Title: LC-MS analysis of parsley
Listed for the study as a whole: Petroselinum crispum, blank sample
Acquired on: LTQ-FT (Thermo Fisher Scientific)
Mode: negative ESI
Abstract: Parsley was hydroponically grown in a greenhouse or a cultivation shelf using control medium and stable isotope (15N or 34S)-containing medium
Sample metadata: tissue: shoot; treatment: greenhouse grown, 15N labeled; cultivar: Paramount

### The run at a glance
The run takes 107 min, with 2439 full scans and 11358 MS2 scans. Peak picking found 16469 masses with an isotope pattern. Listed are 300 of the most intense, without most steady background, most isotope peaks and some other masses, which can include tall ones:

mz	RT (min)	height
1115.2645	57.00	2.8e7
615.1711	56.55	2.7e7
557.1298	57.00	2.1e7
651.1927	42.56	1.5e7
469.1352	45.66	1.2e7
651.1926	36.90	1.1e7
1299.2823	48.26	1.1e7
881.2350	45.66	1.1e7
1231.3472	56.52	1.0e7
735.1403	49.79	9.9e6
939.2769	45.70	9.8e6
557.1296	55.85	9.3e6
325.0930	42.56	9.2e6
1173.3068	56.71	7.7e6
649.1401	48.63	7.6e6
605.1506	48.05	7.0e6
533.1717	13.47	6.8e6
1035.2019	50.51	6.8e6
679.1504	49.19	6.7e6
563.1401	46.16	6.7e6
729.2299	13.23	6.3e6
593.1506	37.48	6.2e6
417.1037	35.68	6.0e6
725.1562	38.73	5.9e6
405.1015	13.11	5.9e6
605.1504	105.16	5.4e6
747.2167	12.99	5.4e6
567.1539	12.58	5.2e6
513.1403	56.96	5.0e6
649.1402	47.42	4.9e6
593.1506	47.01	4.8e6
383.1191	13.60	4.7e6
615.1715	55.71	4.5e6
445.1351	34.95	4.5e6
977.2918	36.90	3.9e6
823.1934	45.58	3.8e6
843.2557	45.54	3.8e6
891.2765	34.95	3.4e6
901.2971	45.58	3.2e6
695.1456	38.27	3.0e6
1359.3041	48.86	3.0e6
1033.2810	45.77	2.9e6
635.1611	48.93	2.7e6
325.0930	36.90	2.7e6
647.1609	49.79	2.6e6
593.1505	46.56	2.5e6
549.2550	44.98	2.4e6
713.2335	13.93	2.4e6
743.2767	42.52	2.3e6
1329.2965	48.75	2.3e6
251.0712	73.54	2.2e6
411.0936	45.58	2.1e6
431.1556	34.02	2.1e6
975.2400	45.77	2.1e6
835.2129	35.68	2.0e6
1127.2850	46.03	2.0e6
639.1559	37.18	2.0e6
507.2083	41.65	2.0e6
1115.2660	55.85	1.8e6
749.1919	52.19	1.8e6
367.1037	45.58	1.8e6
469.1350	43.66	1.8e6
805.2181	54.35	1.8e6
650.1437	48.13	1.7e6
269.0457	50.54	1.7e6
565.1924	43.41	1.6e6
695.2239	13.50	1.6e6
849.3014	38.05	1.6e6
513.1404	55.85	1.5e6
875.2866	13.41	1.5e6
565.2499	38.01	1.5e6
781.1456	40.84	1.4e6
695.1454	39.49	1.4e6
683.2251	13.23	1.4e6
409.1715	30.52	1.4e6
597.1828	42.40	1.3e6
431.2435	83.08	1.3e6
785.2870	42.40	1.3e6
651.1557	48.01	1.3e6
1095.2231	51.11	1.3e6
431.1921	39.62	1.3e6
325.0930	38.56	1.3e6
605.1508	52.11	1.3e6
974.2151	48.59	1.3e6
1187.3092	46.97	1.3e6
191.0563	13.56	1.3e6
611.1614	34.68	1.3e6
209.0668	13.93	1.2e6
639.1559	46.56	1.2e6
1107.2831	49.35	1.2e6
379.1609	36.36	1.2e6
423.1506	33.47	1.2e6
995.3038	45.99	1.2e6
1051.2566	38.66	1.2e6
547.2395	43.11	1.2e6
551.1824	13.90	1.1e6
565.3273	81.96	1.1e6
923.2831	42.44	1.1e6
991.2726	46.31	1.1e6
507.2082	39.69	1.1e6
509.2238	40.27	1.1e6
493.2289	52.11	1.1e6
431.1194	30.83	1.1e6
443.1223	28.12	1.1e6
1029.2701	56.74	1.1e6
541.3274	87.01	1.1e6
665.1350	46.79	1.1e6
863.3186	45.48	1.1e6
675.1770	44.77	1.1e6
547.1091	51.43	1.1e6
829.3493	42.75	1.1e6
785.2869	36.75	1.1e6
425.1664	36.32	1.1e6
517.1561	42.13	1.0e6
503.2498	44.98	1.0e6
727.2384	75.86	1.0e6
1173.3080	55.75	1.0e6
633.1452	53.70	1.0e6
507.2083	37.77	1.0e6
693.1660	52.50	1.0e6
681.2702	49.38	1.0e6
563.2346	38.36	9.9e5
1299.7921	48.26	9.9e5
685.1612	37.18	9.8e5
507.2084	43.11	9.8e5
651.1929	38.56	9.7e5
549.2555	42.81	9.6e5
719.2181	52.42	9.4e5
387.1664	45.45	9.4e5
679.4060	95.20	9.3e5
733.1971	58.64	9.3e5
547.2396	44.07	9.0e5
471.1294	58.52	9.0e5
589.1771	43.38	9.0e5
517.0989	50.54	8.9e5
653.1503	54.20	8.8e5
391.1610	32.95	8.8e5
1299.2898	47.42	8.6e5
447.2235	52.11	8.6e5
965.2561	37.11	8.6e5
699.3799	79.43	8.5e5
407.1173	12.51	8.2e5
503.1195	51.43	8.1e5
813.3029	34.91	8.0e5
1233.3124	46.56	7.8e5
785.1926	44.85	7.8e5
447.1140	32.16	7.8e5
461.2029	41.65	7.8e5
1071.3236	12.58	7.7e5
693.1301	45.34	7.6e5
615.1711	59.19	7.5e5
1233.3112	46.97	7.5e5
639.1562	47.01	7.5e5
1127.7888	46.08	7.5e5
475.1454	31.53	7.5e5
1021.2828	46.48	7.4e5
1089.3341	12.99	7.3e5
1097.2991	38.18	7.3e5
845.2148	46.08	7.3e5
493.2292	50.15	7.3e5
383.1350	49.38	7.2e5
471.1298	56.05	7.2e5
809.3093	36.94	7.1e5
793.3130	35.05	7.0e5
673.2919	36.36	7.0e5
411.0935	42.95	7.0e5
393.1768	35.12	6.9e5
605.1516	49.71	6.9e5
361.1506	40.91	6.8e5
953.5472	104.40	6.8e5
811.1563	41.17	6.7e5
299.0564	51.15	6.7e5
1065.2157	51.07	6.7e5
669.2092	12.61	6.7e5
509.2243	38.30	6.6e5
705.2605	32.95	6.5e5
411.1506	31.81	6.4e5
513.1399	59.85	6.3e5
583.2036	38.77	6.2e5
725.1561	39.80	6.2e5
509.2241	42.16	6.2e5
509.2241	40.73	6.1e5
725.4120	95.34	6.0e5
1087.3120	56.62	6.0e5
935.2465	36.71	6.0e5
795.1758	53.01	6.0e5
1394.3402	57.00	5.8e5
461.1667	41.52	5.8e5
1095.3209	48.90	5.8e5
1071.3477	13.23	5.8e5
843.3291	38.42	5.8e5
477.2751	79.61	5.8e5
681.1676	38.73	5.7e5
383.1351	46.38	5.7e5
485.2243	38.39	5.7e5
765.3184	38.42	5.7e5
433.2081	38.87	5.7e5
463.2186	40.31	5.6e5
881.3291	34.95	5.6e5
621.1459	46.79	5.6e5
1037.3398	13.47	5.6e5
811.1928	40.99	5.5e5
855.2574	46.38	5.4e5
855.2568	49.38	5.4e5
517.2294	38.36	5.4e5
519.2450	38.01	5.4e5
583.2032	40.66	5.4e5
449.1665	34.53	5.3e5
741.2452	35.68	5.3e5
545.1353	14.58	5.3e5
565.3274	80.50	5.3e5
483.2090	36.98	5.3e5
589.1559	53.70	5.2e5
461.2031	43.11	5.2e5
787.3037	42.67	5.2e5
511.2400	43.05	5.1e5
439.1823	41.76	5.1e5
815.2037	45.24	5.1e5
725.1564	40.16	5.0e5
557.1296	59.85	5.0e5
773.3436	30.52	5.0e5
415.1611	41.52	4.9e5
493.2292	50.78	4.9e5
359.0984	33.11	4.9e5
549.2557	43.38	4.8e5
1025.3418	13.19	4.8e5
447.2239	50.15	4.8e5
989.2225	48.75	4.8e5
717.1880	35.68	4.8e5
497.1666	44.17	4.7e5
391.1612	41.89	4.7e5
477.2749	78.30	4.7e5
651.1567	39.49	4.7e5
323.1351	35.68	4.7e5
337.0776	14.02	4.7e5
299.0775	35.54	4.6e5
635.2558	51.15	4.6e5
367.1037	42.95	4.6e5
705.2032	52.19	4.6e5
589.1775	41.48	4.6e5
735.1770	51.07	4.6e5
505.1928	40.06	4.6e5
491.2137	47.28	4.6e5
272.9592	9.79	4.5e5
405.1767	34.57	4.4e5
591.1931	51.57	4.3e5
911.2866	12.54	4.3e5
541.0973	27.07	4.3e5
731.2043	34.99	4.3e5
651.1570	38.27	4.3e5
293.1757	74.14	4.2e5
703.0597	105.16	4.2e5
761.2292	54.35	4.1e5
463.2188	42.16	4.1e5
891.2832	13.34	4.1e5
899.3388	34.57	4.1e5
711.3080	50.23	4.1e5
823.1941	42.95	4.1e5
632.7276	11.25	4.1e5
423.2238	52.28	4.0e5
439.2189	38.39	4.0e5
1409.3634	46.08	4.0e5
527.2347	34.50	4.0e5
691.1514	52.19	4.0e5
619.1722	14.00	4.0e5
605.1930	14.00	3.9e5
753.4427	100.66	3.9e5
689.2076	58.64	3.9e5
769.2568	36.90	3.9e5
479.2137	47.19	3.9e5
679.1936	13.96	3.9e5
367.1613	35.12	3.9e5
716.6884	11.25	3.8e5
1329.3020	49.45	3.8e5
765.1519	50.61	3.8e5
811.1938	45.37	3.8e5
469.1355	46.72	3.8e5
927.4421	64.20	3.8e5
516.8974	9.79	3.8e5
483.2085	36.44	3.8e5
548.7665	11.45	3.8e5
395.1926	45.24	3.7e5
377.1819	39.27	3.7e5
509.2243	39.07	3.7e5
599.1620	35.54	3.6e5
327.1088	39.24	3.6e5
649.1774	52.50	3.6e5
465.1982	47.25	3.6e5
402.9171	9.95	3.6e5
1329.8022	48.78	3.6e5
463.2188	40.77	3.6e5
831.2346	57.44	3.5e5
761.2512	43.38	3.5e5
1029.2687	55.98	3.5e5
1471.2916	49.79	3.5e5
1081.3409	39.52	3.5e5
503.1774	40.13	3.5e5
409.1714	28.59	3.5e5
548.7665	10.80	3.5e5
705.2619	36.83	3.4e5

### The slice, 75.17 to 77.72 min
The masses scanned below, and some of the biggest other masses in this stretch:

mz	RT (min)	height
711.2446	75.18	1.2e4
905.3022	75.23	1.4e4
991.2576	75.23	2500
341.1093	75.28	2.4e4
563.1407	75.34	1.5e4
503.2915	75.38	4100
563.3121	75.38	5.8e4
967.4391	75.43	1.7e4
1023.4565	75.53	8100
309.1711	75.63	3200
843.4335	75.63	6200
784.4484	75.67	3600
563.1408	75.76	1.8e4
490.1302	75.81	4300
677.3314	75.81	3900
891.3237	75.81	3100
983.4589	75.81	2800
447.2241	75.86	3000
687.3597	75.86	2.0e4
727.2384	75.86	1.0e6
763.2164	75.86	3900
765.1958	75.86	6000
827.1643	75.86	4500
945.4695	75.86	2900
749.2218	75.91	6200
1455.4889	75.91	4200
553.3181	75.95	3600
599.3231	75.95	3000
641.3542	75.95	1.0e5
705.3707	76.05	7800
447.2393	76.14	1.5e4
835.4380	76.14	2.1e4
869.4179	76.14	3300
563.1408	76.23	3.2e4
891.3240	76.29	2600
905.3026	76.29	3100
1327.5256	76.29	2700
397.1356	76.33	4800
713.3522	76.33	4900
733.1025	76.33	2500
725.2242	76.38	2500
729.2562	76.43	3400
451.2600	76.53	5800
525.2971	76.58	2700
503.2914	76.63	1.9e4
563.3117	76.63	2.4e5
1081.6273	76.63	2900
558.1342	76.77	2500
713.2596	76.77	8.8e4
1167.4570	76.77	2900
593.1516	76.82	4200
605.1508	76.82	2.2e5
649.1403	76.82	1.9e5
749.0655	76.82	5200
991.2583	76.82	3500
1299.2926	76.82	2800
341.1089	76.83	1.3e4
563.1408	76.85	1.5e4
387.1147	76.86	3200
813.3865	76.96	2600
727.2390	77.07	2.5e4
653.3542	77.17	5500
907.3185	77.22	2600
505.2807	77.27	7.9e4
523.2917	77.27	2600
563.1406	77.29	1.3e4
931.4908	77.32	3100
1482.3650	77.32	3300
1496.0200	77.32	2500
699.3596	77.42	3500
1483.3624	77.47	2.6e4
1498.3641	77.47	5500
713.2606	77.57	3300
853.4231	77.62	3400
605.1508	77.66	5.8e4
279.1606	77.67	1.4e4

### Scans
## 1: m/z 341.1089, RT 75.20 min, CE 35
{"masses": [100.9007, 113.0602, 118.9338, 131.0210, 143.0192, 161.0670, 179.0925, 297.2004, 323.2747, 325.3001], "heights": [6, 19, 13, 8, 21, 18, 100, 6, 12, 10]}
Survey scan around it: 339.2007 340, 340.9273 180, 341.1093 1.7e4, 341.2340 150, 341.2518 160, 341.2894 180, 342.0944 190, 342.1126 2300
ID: Best ion formula, uncertain: C12H21O11-.
Fragment ions: 113.0602 = C6H9O2-; 179.0925 = C7H15O5- loss of C5H6O6

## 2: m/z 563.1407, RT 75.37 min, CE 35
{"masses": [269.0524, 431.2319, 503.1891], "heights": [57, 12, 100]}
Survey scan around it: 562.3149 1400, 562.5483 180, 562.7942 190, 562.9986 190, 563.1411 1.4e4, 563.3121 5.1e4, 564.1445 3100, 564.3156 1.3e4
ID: Best ion formula, uncertain: C26H27O14-. This scan alone may not settle the call. Much of the strong signal is not assigned to this ion. The spectrum may be mixed.

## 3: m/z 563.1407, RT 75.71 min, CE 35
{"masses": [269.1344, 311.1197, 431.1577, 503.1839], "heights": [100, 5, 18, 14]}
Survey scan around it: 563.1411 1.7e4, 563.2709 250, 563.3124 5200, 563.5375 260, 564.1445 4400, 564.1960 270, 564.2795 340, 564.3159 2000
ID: Best ion formula, uncertain: C26H27O14-. This scan alone may not settle the call.
Fragment ions: 269.1344 = C21H17-
Structure candidates for C26H28O14 [M-H]-, most likely first: Apiin, O=c1cc(-c2ccc(O)cc2)oc2cc(OC3OC(CO)C(O)C(O)C3OC3OCC(O)(CO)C3O)cc(O)c12 21%; none of these 79%

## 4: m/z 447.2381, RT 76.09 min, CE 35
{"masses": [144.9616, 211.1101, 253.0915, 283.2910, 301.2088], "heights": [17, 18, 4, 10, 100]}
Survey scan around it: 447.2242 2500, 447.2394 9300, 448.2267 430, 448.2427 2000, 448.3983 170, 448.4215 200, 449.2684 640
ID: Best ion formula, uncertain: C25H35O7-. Much of the strong signal is not assigned to this ion.

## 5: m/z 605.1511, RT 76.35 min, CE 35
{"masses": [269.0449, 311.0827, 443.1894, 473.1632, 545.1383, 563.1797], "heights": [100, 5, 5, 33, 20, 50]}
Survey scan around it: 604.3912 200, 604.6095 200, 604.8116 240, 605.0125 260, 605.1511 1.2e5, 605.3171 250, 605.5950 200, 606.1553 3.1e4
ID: Best ion formula, uncertain: C28H29O15-. Much of the strong signal is not assigned to this ion.

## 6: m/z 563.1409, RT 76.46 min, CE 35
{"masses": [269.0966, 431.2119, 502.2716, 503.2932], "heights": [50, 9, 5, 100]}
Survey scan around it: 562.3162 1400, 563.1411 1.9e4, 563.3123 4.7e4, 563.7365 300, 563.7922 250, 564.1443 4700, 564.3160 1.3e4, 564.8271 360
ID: Best ion formula, uncertain: C26H27O14-. Much of the strong signal is not assigned to this ion. The spectrum may be mixed.

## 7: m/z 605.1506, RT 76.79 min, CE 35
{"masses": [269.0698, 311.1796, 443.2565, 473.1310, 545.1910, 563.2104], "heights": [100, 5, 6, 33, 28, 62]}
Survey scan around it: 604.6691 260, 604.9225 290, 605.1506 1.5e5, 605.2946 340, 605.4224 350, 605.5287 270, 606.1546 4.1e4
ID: Best ion formula, uncertain: C28H29O15-. This scan alone may not settle the call. Much of the strong signal is not assigned to this ion.

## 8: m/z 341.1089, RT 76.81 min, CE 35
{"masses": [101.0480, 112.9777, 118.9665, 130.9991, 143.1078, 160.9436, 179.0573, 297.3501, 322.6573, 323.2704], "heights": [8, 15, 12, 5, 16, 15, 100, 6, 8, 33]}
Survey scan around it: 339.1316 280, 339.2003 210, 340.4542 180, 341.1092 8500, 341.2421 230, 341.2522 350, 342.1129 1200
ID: Neutral losses: C6H10O5 to 179.0573. No confident formula. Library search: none.

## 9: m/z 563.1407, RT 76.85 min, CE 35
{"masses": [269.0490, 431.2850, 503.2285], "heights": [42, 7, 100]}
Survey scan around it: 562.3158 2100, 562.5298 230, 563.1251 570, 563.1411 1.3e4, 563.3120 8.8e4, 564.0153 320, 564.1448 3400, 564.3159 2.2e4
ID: Best ion formula, uncertain: C26H27O14-. Much of the strong signal is not assigned to this ion. The spectrum may be mixed.

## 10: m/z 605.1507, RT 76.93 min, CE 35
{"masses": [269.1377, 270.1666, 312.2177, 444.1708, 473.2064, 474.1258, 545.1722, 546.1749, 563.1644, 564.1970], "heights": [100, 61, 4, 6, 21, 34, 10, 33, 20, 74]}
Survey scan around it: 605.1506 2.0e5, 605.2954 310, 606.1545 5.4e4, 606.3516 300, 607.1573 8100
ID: Best ion formula, uncertain: C28H29O15-. This scan alone may not settle the call. Much of the strong signal is not assigned to this ion.

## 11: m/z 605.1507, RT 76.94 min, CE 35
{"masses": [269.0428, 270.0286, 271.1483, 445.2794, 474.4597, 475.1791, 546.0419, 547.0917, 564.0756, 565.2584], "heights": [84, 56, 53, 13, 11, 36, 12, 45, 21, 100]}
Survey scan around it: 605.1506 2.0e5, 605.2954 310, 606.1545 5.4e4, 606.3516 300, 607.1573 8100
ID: Best ion formula, uncertain: C28H29O15-. Much of the strong signal is not assigned to this ion.

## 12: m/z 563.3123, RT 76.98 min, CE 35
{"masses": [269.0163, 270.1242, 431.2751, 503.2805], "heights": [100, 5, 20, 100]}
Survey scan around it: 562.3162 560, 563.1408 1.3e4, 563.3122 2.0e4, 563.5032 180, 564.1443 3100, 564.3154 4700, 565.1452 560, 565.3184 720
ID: Ranked ion formulas (unconfirmed): C25H47N4O8S- 0.38. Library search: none.

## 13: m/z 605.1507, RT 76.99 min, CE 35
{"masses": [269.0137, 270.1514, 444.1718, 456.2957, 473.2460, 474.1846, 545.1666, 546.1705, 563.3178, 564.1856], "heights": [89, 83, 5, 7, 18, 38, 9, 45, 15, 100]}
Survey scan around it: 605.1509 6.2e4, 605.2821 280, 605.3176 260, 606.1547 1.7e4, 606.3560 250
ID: Best ion formula, uncertain: C28H29O15-. This scan alone may not settle the call. Much of the strong signal is not assigned to this ion.

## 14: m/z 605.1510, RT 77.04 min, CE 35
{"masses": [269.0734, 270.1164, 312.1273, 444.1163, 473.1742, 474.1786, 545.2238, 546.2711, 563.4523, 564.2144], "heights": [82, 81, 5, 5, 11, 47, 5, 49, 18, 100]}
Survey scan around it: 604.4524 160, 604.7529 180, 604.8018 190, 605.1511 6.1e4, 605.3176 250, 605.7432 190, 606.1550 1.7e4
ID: Best ion formula, uncertain: C28H29O15-. This scan alone may not settle the call. Much of the strong signal is not assigned to this ion.

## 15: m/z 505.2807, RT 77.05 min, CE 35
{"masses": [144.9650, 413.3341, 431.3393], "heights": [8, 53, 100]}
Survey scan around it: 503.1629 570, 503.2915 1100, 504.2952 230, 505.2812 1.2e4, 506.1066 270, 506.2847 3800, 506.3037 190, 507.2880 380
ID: Best ion formula, uncertain: C28H41O8-. This scan alone may not settle the call. Much of the strong signal is not assigned to this ion.

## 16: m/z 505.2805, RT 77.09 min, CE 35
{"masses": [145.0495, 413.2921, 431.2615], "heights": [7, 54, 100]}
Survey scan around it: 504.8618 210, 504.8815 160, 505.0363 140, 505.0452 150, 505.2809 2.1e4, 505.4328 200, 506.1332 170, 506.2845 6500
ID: Best ion formula, uncertain: C28H41O8-. This scan alone may not settle the call.

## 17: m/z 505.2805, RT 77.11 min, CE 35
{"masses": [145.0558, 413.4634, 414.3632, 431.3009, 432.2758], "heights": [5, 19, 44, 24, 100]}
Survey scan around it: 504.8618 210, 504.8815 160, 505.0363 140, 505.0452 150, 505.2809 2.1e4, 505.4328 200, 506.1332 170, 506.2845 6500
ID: Best ion formula, uncertain: C28H41O8-. This scan alone may not settle the call.

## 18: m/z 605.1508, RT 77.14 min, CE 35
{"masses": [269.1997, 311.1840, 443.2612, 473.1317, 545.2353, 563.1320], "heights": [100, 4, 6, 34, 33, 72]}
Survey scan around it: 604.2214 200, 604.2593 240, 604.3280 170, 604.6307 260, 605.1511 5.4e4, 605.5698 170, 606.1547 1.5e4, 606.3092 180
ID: Best ion formula, uncertain: C28H29O15-. This scan alone may not settle the call. Much of the strong signal is not assigned to this ion.

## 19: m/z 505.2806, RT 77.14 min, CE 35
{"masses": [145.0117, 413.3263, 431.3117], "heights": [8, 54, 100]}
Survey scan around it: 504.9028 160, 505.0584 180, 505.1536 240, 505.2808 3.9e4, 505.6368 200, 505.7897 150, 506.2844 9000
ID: Best ion formula, uncertain: C28H41O8-. This scan alone may not settle the call. Much of the strong signal is not assigned to this ion.

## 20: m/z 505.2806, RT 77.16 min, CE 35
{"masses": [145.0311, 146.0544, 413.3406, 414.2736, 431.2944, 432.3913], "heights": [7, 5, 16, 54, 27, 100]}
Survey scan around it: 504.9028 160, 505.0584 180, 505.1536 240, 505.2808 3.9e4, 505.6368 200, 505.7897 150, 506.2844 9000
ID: Best ion formula, uncertain: C28H41O8-. This scan alone may not settle the call. Much of the strong signal is not assigned to this ion.

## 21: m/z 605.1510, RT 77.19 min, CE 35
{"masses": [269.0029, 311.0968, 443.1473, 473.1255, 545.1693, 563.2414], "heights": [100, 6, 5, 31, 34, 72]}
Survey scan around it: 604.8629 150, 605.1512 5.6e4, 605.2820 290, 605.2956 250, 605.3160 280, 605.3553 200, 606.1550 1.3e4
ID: Best ion formula, uncertain: C28H29O15-. This scan alone may not settle the call. Much of the strong signal is not assigned to this ion.

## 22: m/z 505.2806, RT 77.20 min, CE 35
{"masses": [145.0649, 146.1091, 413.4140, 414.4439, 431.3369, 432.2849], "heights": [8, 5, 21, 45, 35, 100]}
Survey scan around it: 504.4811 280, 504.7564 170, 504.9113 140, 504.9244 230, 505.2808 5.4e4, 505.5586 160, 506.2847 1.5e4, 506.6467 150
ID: Best ion formula, uncertain: C28H41O8-. This scan alone may not settle the call. Much of the strong signal is not assigned to this ion.

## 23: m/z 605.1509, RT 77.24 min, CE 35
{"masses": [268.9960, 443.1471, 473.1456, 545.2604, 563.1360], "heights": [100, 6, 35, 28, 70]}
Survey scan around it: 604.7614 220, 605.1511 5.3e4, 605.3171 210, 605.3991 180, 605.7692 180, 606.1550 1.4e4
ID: Best ion formula, uncertain: C28H29O15-. This scan alone may not settle the call.

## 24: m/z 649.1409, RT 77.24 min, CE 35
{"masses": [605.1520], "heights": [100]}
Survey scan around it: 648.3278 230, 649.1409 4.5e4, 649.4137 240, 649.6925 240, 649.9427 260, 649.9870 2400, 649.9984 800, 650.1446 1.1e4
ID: Best ion formula, uncertain: C29H29O17-.
Fragment ions: 605.1520 = C28H29O15- loss of CO2
Structure candidates for C29H30O17 [M-H]-, most likely first: Malonylapiin, O=C(O)CC(=O)OCC1OC(Oc2cc(O)c3c(=O)cc(-c4ccc(O)cc4)oc3c2)C(OC2OCC(O)(CO)C2O)C(O)C1O 18%; none of these 82%

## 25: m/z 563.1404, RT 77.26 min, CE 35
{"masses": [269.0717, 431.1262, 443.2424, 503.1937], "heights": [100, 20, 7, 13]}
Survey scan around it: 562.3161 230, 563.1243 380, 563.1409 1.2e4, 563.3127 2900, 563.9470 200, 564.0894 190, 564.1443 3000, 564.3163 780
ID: Ion formula C26H27O14-; adduct and structure open. This scan alone may not settle the call. Much of the strong signal is not assigned to this ion.

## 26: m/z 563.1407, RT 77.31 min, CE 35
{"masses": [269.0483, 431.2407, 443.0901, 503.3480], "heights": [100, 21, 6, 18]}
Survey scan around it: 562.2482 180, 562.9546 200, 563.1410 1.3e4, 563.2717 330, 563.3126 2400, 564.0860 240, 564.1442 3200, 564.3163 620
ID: Ion formula C26H27O14-; adduct and structure open. Much of the strong signal is not assigned to this ion.

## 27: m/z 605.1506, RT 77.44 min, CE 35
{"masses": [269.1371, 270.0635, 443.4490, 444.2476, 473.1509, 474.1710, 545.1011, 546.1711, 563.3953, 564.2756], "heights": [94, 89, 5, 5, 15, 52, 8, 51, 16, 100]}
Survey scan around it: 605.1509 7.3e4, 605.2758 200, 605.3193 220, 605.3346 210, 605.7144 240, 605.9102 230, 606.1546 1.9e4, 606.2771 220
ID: Ion formula C28H29O15-; adduct and structure open. This scan alone may not settle the call. Much of the strong signal is not assigned to this ion.

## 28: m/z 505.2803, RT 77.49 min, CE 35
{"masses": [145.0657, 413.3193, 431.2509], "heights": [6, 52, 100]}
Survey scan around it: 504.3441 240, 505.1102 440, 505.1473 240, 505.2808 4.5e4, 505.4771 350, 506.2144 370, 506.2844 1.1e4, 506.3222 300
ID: Best ion formula, uncertain: C28H41O8-. This scan alone may not settle the call. Much of the strong signal is not assigned to this ion.

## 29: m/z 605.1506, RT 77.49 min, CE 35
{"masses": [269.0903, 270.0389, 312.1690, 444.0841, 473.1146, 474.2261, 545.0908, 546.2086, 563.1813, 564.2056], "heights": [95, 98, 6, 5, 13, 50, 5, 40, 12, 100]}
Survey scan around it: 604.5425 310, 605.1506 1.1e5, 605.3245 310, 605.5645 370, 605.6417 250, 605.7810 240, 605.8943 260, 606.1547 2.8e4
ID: Ion formula C28H29O15-; adduct and structure open. This scan alone may not settle the call. Much of the strong signal is not assigned to this ion.

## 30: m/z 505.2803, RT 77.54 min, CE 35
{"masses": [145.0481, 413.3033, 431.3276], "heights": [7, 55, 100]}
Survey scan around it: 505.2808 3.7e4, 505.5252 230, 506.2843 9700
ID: Best ion formula, uncertain: C28H41O8-. This scan alone may not settle the call. Much of the strong signal is not assigned to this ion.

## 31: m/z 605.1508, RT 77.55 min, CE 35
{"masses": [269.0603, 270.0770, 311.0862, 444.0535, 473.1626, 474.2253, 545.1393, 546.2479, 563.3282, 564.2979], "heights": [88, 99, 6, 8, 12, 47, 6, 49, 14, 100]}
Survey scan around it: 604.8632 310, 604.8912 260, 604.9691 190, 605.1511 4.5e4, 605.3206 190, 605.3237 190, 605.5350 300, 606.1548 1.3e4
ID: Ion formula C28H29O15-; adduct and structure open. This scan alone may not settle the call. Much of the strong signal is not assigned to this ion.

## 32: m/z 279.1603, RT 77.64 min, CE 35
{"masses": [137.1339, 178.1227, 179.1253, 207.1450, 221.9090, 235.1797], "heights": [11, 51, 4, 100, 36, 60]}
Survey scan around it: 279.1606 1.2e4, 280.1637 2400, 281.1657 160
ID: Best ion formula, uncertain: C16H23O4-. This scan alone may not settle the call. Much of the strong signal is not assigned to this ion.

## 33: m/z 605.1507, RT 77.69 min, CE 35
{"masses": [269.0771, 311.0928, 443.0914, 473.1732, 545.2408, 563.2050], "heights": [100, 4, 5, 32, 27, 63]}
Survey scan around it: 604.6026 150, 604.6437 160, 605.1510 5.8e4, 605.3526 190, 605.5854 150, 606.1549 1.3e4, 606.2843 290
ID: Best ion formula, uncertain: C28H29O15-. This scan alone may not settle the call. Much of the strong signal is not assigned to this ion.

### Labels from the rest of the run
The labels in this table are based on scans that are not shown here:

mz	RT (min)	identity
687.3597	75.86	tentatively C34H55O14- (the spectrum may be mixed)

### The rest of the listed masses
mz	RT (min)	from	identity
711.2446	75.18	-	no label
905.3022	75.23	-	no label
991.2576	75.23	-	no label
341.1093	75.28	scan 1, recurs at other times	tentatively C12H21O11- (perhaps background, or a peak's tail)
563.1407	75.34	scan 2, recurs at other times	tentatively C26H27O14- (the spectrum may be mixed) (perhaps background, or a peak's tail)
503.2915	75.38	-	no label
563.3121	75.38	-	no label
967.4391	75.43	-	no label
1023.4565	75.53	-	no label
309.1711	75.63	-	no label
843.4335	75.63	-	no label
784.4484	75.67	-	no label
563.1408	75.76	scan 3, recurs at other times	tentatively C26H27O14- (perhaps background, or a peak's tail)
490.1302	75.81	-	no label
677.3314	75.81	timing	probably [M+Cl]- of the molecule that gives 687.3597 (tentatively C33H54O12)
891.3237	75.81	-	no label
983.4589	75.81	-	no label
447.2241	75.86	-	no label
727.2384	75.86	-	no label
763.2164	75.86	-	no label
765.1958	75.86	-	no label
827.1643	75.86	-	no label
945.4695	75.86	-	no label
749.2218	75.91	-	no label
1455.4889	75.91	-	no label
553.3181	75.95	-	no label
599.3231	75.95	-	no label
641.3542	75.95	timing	probably [M-H]- of the molecule that gives 687.3597 (tentatively C33H54O12)
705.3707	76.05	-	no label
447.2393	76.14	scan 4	tentatively C25H35O7- (the spectrum may be mixed)
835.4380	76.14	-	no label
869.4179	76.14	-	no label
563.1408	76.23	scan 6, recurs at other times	tentatively C26H27O14- (the spectrum may be mixed) (perhaps background, or a peak's tail)
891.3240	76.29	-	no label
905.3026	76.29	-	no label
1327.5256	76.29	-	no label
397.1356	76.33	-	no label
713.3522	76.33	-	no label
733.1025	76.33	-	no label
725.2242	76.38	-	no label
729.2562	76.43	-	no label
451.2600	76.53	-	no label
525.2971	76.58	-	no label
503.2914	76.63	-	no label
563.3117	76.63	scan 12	no label
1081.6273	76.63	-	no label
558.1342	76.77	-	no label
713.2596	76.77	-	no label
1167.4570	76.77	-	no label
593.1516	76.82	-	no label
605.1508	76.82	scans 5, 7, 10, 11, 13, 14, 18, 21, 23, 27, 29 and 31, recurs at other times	tentatively C28H29O15- (the spectrum may be mixed) (perhaps background, or a peak's tail)
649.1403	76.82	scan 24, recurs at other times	tentatively C29H29O17- (perhaps background, or a peak's tail)
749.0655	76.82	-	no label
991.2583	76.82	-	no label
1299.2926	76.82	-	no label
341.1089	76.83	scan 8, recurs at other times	no label (perhaps background, or a peak's tail)
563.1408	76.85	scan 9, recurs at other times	tentatively C26H27O14- (the spectrum may be mixed) (perhaps background, or a peak's tail)
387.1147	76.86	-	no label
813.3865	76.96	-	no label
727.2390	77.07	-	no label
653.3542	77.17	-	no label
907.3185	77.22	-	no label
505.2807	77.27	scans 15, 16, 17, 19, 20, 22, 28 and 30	tentatively C28H41O8- (the spectrum may be mixed)
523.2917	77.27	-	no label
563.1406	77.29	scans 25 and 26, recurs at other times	probably C26H27O14- (the spectrum may be mixed) (perhaps background, or a peak's tail)
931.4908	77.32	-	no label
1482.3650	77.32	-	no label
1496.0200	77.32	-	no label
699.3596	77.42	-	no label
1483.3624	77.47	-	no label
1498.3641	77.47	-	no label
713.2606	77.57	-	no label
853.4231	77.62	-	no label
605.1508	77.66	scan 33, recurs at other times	tentatively C28H29O15- (the spectrum may be mixed) (perhaps background, or a peak's tail)
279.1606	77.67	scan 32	tentatively C16H23O4- (the spectrum may be mixed)

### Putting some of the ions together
- At 75.86 min, 3 masses probably come from one molecule, C33H54O12: 687.3597 [M+HCOO]-, 641.3542 [M-H]- and 677.3314 [M+Cl]-.